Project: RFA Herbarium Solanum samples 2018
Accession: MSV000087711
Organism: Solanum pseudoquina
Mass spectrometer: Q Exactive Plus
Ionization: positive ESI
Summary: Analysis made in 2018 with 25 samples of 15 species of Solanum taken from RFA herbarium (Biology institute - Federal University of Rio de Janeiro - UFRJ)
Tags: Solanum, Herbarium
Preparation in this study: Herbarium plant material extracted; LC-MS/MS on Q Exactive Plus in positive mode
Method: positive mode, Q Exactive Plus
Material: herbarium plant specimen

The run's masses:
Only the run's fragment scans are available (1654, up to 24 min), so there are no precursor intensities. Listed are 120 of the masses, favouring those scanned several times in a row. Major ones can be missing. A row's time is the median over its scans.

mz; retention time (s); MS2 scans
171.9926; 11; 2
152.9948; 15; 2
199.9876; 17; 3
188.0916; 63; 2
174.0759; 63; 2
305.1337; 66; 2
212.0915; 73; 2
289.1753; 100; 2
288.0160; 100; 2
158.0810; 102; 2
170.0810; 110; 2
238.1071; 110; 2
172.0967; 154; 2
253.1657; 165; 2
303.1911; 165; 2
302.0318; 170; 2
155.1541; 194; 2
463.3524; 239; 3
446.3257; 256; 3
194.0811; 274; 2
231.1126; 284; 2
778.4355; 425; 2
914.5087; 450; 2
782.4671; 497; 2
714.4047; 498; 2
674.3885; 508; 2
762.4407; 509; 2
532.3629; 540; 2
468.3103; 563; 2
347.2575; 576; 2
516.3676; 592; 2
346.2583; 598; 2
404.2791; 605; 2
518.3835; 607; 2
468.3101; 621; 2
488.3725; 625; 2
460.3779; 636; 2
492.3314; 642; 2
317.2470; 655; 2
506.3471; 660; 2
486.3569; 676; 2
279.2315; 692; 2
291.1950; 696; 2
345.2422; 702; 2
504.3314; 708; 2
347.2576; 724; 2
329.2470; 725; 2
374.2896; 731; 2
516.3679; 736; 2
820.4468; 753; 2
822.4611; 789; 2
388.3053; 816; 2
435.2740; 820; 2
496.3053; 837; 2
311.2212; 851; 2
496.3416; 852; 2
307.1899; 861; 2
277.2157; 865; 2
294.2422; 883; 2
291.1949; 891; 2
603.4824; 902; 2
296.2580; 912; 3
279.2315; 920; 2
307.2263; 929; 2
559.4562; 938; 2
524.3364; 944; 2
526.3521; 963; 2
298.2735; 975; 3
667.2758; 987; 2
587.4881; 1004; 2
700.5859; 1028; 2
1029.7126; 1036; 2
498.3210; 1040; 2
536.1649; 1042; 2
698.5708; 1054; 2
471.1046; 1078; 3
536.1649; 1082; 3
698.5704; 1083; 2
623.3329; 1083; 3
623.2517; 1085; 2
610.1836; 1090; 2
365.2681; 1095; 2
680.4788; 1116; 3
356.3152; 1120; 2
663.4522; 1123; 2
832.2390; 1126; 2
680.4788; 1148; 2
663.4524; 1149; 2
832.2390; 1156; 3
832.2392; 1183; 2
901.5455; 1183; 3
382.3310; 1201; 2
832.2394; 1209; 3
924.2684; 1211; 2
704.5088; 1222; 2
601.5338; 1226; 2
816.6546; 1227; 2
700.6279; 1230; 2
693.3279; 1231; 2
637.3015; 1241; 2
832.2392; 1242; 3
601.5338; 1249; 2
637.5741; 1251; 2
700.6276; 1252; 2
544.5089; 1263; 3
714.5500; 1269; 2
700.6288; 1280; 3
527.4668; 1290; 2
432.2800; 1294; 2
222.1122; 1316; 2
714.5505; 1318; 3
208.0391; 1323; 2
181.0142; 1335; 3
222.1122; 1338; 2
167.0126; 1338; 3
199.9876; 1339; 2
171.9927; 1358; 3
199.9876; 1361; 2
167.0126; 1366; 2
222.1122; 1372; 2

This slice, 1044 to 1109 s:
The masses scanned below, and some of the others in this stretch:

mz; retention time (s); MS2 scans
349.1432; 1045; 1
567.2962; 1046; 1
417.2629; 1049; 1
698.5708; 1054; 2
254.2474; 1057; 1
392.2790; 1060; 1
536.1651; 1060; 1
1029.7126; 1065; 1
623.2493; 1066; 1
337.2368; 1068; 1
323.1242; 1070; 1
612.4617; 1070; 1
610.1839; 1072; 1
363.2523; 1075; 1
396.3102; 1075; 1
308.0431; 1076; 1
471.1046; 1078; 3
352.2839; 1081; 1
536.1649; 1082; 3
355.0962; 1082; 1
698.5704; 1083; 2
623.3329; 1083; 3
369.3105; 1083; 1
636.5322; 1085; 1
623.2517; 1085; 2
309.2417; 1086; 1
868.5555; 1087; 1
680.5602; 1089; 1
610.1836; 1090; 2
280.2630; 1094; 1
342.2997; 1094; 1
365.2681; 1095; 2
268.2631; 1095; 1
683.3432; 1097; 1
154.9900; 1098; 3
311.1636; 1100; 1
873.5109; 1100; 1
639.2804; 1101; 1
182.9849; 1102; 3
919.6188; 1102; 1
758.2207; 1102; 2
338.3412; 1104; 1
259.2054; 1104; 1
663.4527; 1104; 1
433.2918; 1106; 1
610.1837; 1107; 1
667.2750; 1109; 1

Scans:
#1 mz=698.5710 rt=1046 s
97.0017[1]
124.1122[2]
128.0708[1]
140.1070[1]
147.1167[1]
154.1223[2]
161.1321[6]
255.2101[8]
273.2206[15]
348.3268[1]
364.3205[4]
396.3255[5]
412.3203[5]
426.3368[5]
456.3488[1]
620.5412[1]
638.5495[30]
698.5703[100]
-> Ion C44H76NO5+, likely [M+H]+ of C44H75NO5; structure open.
Fragment ions:
  698.5703 = C44H76NO5+ precursor
  638.5495 = C42H72NO3+ (loss of C2H4O2)
  426.3368 = C28H44NO2+
  412.3203 = C27H42NO2+
  396.3255 = C27H42NO+
  364.3205 = C23H42NO2+
  273.2206 = C19H29O+
  255.2101 = C19H27+
  161.1321 = C12H17+
  154.1223 = C9H16NO+
  140.1070 = C8H14NO+
  124.1122 = C8H14N+

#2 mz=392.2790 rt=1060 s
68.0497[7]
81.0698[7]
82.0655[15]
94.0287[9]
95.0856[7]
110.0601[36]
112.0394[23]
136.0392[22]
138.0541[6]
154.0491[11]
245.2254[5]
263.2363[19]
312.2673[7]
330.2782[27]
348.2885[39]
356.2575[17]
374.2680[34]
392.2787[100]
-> Ion formula C23H38NO4+; adduct and structure open.
Fragment ions:
  392.2787 = C23H38NO4+ precursor
  374.2680 = C23H36NO3+ (loss of H2O)
  356.2575 = C23H34NO2+ (loss of 2 H2O)
  348.2885 = C22H38NO2+ (loss of CO2)
  330.2782 = C22H36NO+ (loss of CH2O3)
  312.2673 = C22H34N+ (loss of CH4O4)
  263.2363 = C18H31O+ (loss of C5H7NO3)
  245.2254 = C18H29+ (loss of C5H9NO4)
  154.0491 = C7H8NO3+
  138.0541 = C7H8NO2+
  136.0392 = C7H6NO2+
  112.0394 = C5H6NO2+
  110.0601 = C6H8NO+
  95.0856 = C7H11+
  94.0287 = C5H4NO+
  82.0655 = C5H8N+
  81.0698 = C6H9+
  68.0497 = C4H6N+

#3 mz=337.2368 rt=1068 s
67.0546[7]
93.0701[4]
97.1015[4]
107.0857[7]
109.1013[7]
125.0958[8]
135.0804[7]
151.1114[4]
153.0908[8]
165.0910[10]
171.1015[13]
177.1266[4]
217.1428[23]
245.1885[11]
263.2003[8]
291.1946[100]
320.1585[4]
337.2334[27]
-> A weak lead: FA 18:4;O2 ethyl ester, C20H32O4, [M+H]+.
Fragment ions:
  337.2334 = C20H33O4+ precursor
  291.1946 = C18H27O3+ (loss of C2H6O)
  263.2003 = C17H27O2+ (loss of C3H6O2)
  217.1428 = C11H21O4+ (loss of C9H12)
  171.1015 = C9H15O3+ (loss of C11H18O)
  165.0910 = C10H13O2+ (loss of C10H20O2)
  153.0908 = C9H13O2+ (loss of C11H20O2)
  151.1114 = C10H15O+ (loss of C10H18O3)
  135.0804 = C9H11O+
  125.0958 = C8H13O+
  109.1013 = C8H13+
  107.0857 = C8H11+
  93.0701 = C7H9+
  67.0546 = C5H7+

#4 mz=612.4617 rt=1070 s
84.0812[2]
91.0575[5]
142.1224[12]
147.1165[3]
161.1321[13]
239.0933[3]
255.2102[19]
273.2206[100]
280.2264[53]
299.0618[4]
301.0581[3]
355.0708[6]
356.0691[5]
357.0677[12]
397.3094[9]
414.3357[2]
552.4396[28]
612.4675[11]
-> Ion formula probably C38H62NO5+.
Fragment ions:
  612.4675 = C38H62NO5+ precursor
  552.4396 = C36H58NO3+ (loss of C2H4O2)
  397.3094 = C27H41O2+
  280.2264 = C17H30NO2+
  273.2206 = C19H29O+
  255.2102 = C19H27+
  161.1321 = C12H17+
  142.1224 = C8H16NO+

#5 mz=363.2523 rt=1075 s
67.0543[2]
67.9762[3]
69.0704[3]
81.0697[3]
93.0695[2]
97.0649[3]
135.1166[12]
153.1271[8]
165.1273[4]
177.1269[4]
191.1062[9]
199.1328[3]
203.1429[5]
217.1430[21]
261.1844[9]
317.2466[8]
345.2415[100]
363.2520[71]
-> Ion formula C22H35O4+; adduct and structure open. Likely class: Organooxygen compounds.
Fragment ions:
  363.2520 = C22H35O4+ precursor
  345.2415 = C22H33O3+ (loss of H2O)
  317.2466 = C21H33O2+ (loss of CH2O2)
  261.1844 = C17H25O2+ (loss of C5H10O2)
  217.1430 = C11H21O4+ (loss of C11H14)
  203.1429 = C14H19O+ (loss of C8H16O3)
  191.1062 = C12H15O2+ (loss of C10H20O2)
  165.1273 = C11H17O+ (loss of C11H18O3)
  153.1271 = C10H17O+
  135.1166 = C10H15+

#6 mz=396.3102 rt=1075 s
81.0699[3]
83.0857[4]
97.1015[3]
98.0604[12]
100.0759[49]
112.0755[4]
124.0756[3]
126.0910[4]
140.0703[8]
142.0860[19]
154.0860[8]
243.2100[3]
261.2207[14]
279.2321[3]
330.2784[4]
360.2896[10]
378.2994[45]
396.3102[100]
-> Ion formula C23H42NO4+; adduct and structure open.
Fragment ions:
  396.3102 = C23H42NO4+ precursor
  378.2994 = C23H40NO3+ (loss of H2O)
  360.2896 = C23H38NO2+ (loss of 2 H2O)
  330.2784 = C22H36NO+
  279.2321 = C18H31O2+ (loss of C5H11NO2)
  261.2207 = C18H29O+ (loss of C5H13NO3)
  154.0860 = C8H12NO2+
  142.0860 = C7H12NO2+
  140.0703 = C7H10NO2+
  126.0910 = C7H12NO+
  124.0756 = C7H10NO+
  112.0755 = C6H10NO+
  100.0759 = C5H10NO+
  98.0604 = C5H8NO+
  97.1015 = C7H13+
  83.0857 = C6H11+
  81.0699 = C6H9+

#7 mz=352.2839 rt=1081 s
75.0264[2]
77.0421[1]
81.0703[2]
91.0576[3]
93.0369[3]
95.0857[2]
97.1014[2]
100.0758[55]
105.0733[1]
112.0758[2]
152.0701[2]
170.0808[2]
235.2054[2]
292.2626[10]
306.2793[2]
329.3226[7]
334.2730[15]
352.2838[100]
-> Ion formula C21H38NO3+; adduct and structure open.
Fragment ions:
  352.2838 = C21H38NO3+ precursor
  334.2730 = C21H36NO2+ (loss of H2O)
  292.2626 = C19H34NO+ (loss of C2H4O2)
  235.2054 = C16H27O+ (loss of C5H11NO2)
  170.0808 = C8H12NO3+ (loss of C13H26)
  100.0758 = C5H10NO+

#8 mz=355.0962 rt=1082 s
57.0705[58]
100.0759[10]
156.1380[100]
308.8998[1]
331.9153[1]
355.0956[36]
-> By mass alone: 100.0759 C5H10NO+. No confident formula. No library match.

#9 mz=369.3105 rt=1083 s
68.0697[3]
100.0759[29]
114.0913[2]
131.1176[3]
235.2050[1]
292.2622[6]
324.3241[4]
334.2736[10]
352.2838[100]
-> Ion formula C21H41N2O3+; adduct and structure open.
Fragment ions:
  352.2838 = C21H38NO3+ (loss of NH3)
  334.2736 = C21H36NO2+ (loss of H2O + NH3)
  292.2622 = C19H34NO+ (loss of C2H7NO2)
  100.0759 = C5H10NO+

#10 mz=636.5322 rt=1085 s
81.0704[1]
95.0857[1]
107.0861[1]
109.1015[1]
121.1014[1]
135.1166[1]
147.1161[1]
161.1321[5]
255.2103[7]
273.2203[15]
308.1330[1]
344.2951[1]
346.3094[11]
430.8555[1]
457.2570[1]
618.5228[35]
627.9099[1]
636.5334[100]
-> Losses from the precursor: H2O to 618.5228. Tentative formulas, best first: C35H75NO6P+ 0.79. The first would be C35H74NO6P as [M+H]+. Assuming C35H75NO6P+: fragment formulas: 618.5228 C35H73NO5P+, 346.3094 C23H40NO+, 344.2951 C23H38NO+, 273.2203 C19H29O+, 255.2103 C19H27+, 161.1321 C12H17+. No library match.

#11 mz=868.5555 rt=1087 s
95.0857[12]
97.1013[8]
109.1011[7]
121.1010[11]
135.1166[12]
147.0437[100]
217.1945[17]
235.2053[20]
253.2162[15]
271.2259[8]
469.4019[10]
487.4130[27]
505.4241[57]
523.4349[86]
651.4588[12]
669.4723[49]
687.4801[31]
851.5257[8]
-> Ion C50H78NO11+, likely [M+NH4]+ of C50H74O11; structure open.
Fragment ions:
  669.4723 = C41H65O7+ (loss of C9H13NO4)
  523.4349 = C32H59O5+
  505.4241 = C32H57O4+
  487.4130 = C32H55O3+
  271.2259 = C16H31O3+
  253.2162 = C16H29O2+
  235.2053 = C16H27O+
  217.1945 = C16H25+
  147.0437 = C9H7O2+
  135.1166 = C10H15+
  121.1010 = C9H13+
  109.1011 = C8H13+
  97.1013 = C7H13+
  95.0857 = C7H11+

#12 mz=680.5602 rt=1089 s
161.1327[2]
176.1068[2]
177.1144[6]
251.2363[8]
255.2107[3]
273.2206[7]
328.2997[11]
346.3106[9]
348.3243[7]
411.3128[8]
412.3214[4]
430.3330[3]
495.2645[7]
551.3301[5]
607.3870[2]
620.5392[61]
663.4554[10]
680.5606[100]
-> Ion formula probably C44H74NO4+. Another ion of the same compound would help confirm this.
Fragment ions:
  680.5606 = C44H74NO4+ precursor
  620.5392 = C42H70NO2+ (loss of C2H4O2)
  412.3214 = C27H42NO2+
  411.3128 = C27H41NO2+•
  346.3106 = C23H40NO+
  328.2997 = C23H38N+
  273.2206 = C19H29O+
  255.2107 = C19H27+
  251.2363 = C17H31O+

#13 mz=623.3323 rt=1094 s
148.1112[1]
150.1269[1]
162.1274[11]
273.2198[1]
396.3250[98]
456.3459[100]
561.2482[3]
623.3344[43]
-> By mass alone: 162.1274 C11H16N+. Tentative formulas, best first: C35H47N2O8+ 0.37. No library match.

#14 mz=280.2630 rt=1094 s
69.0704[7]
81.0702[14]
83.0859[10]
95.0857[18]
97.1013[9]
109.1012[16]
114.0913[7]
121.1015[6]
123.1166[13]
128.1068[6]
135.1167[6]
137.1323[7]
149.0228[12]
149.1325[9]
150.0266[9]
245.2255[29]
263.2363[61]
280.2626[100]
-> Ion C18H34NO+, likely [M+H]+ of C18H33NO; structure open.
Fragment ions:
  280.2626 = C18H34NO+ precursor
  263.2363 = C18H31O+ (loss of NH3)
  245.2255 = C18H29+ (loss of H2O + NH3)
  149.1325 = C11H17+ (loss of C7H17NO)
  137.1323 = C10H17+ (loss of C8H17NO)
  135.1167 = C10H15+ (loss of C8H19NO)
  128.1068 = C7H14NO+ (loss of C11H20)
  123.1166 = C9H15+ (loss of C9H19NO)
  121.1015 = C9H13+ (loss of C9H21NO)
  114.0913 = C6H12NO+ (loss of C12H22)
  109.1012 = C8H13+ (loss of C10H21NO)
  97.1013 = C7H13+ (loss of C11H21NO)
  95.0857 = C7H11+ (loss of C11H23NO)
  83.0859 = C6H11+ (loss of C12H23NO)
  81.0702 = C6H9+ (loss of C12H25NO)
  69.0704 = C5H9+

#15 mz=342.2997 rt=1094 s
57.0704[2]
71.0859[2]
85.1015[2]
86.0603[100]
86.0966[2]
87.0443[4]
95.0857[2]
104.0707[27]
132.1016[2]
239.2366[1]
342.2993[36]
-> [M+H]+ of GABA-C16:0 (C20H39NO3); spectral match. CCCCCCCCCCCCCCCC(=O)NCCCC(=O)O Ambiguous: N-Stearoylglycine fits too.
Fragment ions:
  342.2993 = C20H40NO3+ precursor
  239.2366 = C16H31O+ (loss of C4H9NO2)
  104.0707 = C4H10NO2+
  95.0857 = C7H11+
  87.0443 = C4H7O2+
  86.0603 = C4H8NO+
  85.1015 = C6H13+
  71.0859 = C5H11+
  57.0704 = C4H9+

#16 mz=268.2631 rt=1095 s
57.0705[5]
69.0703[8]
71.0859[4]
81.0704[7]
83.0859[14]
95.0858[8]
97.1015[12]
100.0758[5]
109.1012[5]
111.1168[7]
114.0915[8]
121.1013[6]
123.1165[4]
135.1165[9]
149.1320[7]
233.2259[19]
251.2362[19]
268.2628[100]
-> Ion formula C17H34NO+; adduct and structure open. Likely class: Fatty Acyls.
Fragment ions:
  268.2628 = C17H34NO+ precursor
  251.2362 = C17H31O+ (loss of NH3)
  233.2259 = C17H29+ (loss of H2O + NH3)
  135.1165 = C10H15+
  123.1165 = C9H15+ (loss of C8H19NO)
  121.1013 = C9H13+
  114.0915 = C6H12NO+ (loss of C11H22)
  111.1168 = C8H15+ (loss of C9H19NO)
  109.1012 = C8H13+ (loss of C9H21NO)
  100.0758 = C5H10NO+ (loss of C12H24)
  97.1015 = C7H13+ (loss of C10H21NO)
  95.0858 = C7H11+ (loss of C10H23NO)
  83.0859 = C6H11+ (loss of C11H23NO)
  81.0704 = C6H9+ (loss of C11H25NO)
  71.0859 = C5H11+ (loss of C12H23NO)
  69.0703 = C5H9+ (loss of C12H25NO)
  57.0705 = C4H9+

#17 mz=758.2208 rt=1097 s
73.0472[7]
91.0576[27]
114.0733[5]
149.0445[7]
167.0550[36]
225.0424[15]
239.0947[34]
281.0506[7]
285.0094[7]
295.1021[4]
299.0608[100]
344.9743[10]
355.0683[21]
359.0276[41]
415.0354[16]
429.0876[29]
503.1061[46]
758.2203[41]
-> Reads as siloxane background ion.

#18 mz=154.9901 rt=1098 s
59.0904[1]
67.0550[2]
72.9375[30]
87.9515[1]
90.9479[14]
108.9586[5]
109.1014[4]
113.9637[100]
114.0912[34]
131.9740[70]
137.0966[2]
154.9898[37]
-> Reads as inorganic or metal-containing ion.

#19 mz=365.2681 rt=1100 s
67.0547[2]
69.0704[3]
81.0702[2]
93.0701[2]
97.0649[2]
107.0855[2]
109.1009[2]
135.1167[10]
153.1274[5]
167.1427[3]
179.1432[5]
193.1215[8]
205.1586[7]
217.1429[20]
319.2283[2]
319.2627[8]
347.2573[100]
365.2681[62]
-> Ion C22H37O4+, likely [M+H]+ of C22H36O4; structure open. Likely class: Fatty Acyls.
Fragment ions:
  365.2681 = C22H37O4+ precursor
  347.2573 = C22H35O3+ (loss of H2O)
  319.2627 = C21H35O2+ (loss of CH2O2)
  217.1429 = C11H21O4+ (loss of C11H16)
  205.1586 = C14H21O+ (loss of C8H16O3)
  193.1215 = C12H17O2+ (loss of C10H20O2)
  179.1432 = C12H19O+ (loss of C10H18O3)
  153.1274 = C10H17O+
  135.1167 = C10H15+
Chance of each structure for C22H36O4 [M+H]+:
  CCCCCc1oc(C(=O)CCCCCCCCCC(=O)O)c(C)c1C (in silico) (19%)
  other (81%)

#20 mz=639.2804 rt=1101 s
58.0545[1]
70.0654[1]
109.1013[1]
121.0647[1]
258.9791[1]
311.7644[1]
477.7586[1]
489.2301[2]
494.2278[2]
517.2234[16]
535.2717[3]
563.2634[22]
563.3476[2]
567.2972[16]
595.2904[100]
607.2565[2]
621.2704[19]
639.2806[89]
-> Ion formula probably C36H39N4O7+.
Fragment ions:
  639.2806 = C36H39N4O7+ precursor
  621.2704 = C36H37N4O6+ (loss of H2O)
  595.2904 = C35H39N4O5+ (loss of CO2)
  567.2972 = C34H39N4O4+ (loss of C2O3)
  563.2634 = C34H35N4O4+ (loss of C2H4O3)
  517.2234 = C32H29N4O3+ (loss of C4H10O4)

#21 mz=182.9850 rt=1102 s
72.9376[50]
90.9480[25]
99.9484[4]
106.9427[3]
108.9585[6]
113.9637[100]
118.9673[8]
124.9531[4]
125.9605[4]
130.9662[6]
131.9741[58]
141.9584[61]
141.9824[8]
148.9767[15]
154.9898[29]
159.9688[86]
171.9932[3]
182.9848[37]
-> Reads as inorganic or metal-containing ion.

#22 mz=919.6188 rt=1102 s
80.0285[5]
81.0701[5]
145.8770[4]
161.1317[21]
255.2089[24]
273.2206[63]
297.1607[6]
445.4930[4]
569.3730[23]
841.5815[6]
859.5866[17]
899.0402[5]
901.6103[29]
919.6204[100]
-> Losses from the precursor: H2O to 901.6103. By mass alone: 81.0701 C6H9+. No confident formula. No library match.

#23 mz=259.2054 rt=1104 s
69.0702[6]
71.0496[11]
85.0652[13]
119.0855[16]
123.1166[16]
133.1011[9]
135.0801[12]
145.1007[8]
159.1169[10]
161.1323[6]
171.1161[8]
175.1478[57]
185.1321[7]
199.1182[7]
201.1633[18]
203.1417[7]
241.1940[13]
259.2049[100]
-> Ion formula C18H27O+; adduct and structure open. Likely class: Prenol lipids.
Fragment ions:
  259.2049 = C18H27O+ precursor
  241.1940 = C18H25+ (loss of H2O)
  201.1633 = C15H21+ (loss of C3H6O)
  185.1321 = C14H17+ (loss of C4H10O)
  175.1478 = C13H19+ (loss of C5H8O)
  171.1161 = C13H15+ (loss of C5H12O)
  161.1323 = C12H17+ (loss of C6H10O)
  159.1169 = C12H15+ (loss of C6H12O)
  145.1007 = C11H13+ (loss of C7H14O)
  135.0801 = C9H11O+ (loss of C9H16)
  133.1011 = C10H13+ (loss of C8H14O)
  123.1166 = C9H15+ (loss of C9H12O)
  119.0855 = C9H11+ (loss of C9H16O)
  85.0652 = C5H9O+ (loss of C13H18)
  71.0496 = C4H7O+ (loss of C14H20)
  69.0702 = C5H9+ (loss of C13H18O)

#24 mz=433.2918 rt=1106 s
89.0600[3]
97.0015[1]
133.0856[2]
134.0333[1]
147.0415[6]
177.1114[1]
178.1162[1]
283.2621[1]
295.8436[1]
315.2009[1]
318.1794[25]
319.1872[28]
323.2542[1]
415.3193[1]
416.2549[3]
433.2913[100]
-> By mass alone: 133.0856 C6H13O3+, 89.0600 C4H9O2+. Tentative formulas, best first: C24H42NaO5+ 0.45. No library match.

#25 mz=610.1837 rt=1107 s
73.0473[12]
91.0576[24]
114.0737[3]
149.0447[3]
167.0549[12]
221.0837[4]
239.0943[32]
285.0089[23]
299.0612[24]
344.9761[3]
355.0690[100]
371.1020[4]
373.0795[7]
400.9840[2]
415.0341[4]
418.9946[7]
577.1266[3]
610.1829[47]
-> Reads as siloxane background ion.

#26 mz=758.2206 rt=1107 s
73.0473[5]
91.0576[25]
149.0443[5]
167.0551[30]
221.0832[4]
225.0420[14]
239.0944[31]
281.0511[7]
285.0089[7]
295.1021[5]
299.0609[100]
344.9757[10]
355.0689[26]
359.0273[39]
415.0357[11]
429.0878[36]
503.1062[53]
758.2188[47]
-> Reads as siloxane background ion.

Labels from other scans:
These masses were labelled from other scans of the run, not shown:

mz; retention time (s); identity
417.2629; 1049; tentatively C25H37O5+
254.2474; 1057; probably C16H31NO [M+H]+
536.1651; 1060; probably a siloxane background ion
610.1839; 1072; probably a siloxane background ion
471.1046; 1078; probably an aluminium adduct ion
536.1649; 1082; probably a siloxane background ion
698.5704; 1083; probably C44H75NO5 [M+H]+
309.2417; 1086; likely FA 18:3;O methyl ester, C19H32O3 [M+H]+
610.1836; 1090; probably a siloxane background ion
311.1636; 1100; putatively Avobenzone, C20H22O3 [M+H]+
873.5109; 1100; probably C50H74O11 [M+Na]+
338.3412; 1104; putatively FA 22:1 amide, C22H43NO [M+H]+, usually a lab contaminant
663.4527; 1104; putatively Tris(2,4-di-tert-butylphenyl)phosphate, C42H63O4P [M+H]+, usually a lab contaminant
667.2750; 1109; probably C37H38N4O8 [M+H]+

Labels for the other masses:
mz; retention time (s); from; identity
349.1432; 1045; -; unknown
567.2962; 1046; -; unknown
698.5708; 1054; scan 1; probably C44H75NO5 [M+H]+
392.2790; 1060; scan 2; C23H38NO4+
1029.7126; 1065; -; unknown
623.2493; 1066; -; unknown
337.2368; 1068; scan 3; tentatively FA 18:4;O2 ethyl ester, C20H32O4 [M+H]+
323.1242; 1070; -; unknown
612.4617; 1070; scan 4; tentatively C38H62NO5+
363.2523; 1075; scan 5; C22H35O4+
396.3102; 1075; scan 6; C23H42NO4+
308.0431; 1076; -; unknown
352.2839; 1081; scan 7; C21H38NO3+
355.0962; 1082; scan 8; unknown
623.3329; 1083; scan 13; unknown
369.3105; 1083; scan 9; C21H41N2O3+
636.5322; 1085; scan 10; unknown
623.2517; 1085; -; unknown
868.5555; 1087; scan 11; probably C50H74O11 [M+NH4]+
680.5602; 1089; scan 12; tentatively C44H74NO4+
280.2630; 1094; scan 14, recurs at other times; probably C18H33NO [M+H]+ (perhaps background, or a peak's tail)
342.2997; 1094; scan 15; putatively GABA-C16:0 or an isomer, C20H39NO3 [M+H]+
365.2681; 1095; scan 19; probably C22H36O4 [M+H]+
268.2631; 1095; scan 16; C17H34NO+
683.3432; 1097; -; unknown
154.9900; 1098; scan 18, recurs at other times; probably an inorganic or metal-containing ion (perhaps background, or a peak's tail)
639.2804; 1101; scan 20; tentatively C36H39N4O7+
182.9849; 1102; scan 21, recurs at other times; probably an inorganic or metal-containing ion (perhaps background, or a peak's tail)
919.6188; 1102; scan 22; unknown
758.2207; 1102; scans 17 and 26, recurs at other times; probably a siloxane background ion (perhaps background, or a peak's tail)
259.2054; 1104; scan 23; C18H27O+
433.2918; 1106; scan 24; unknown
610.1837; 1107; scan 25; probably a siloxane background ion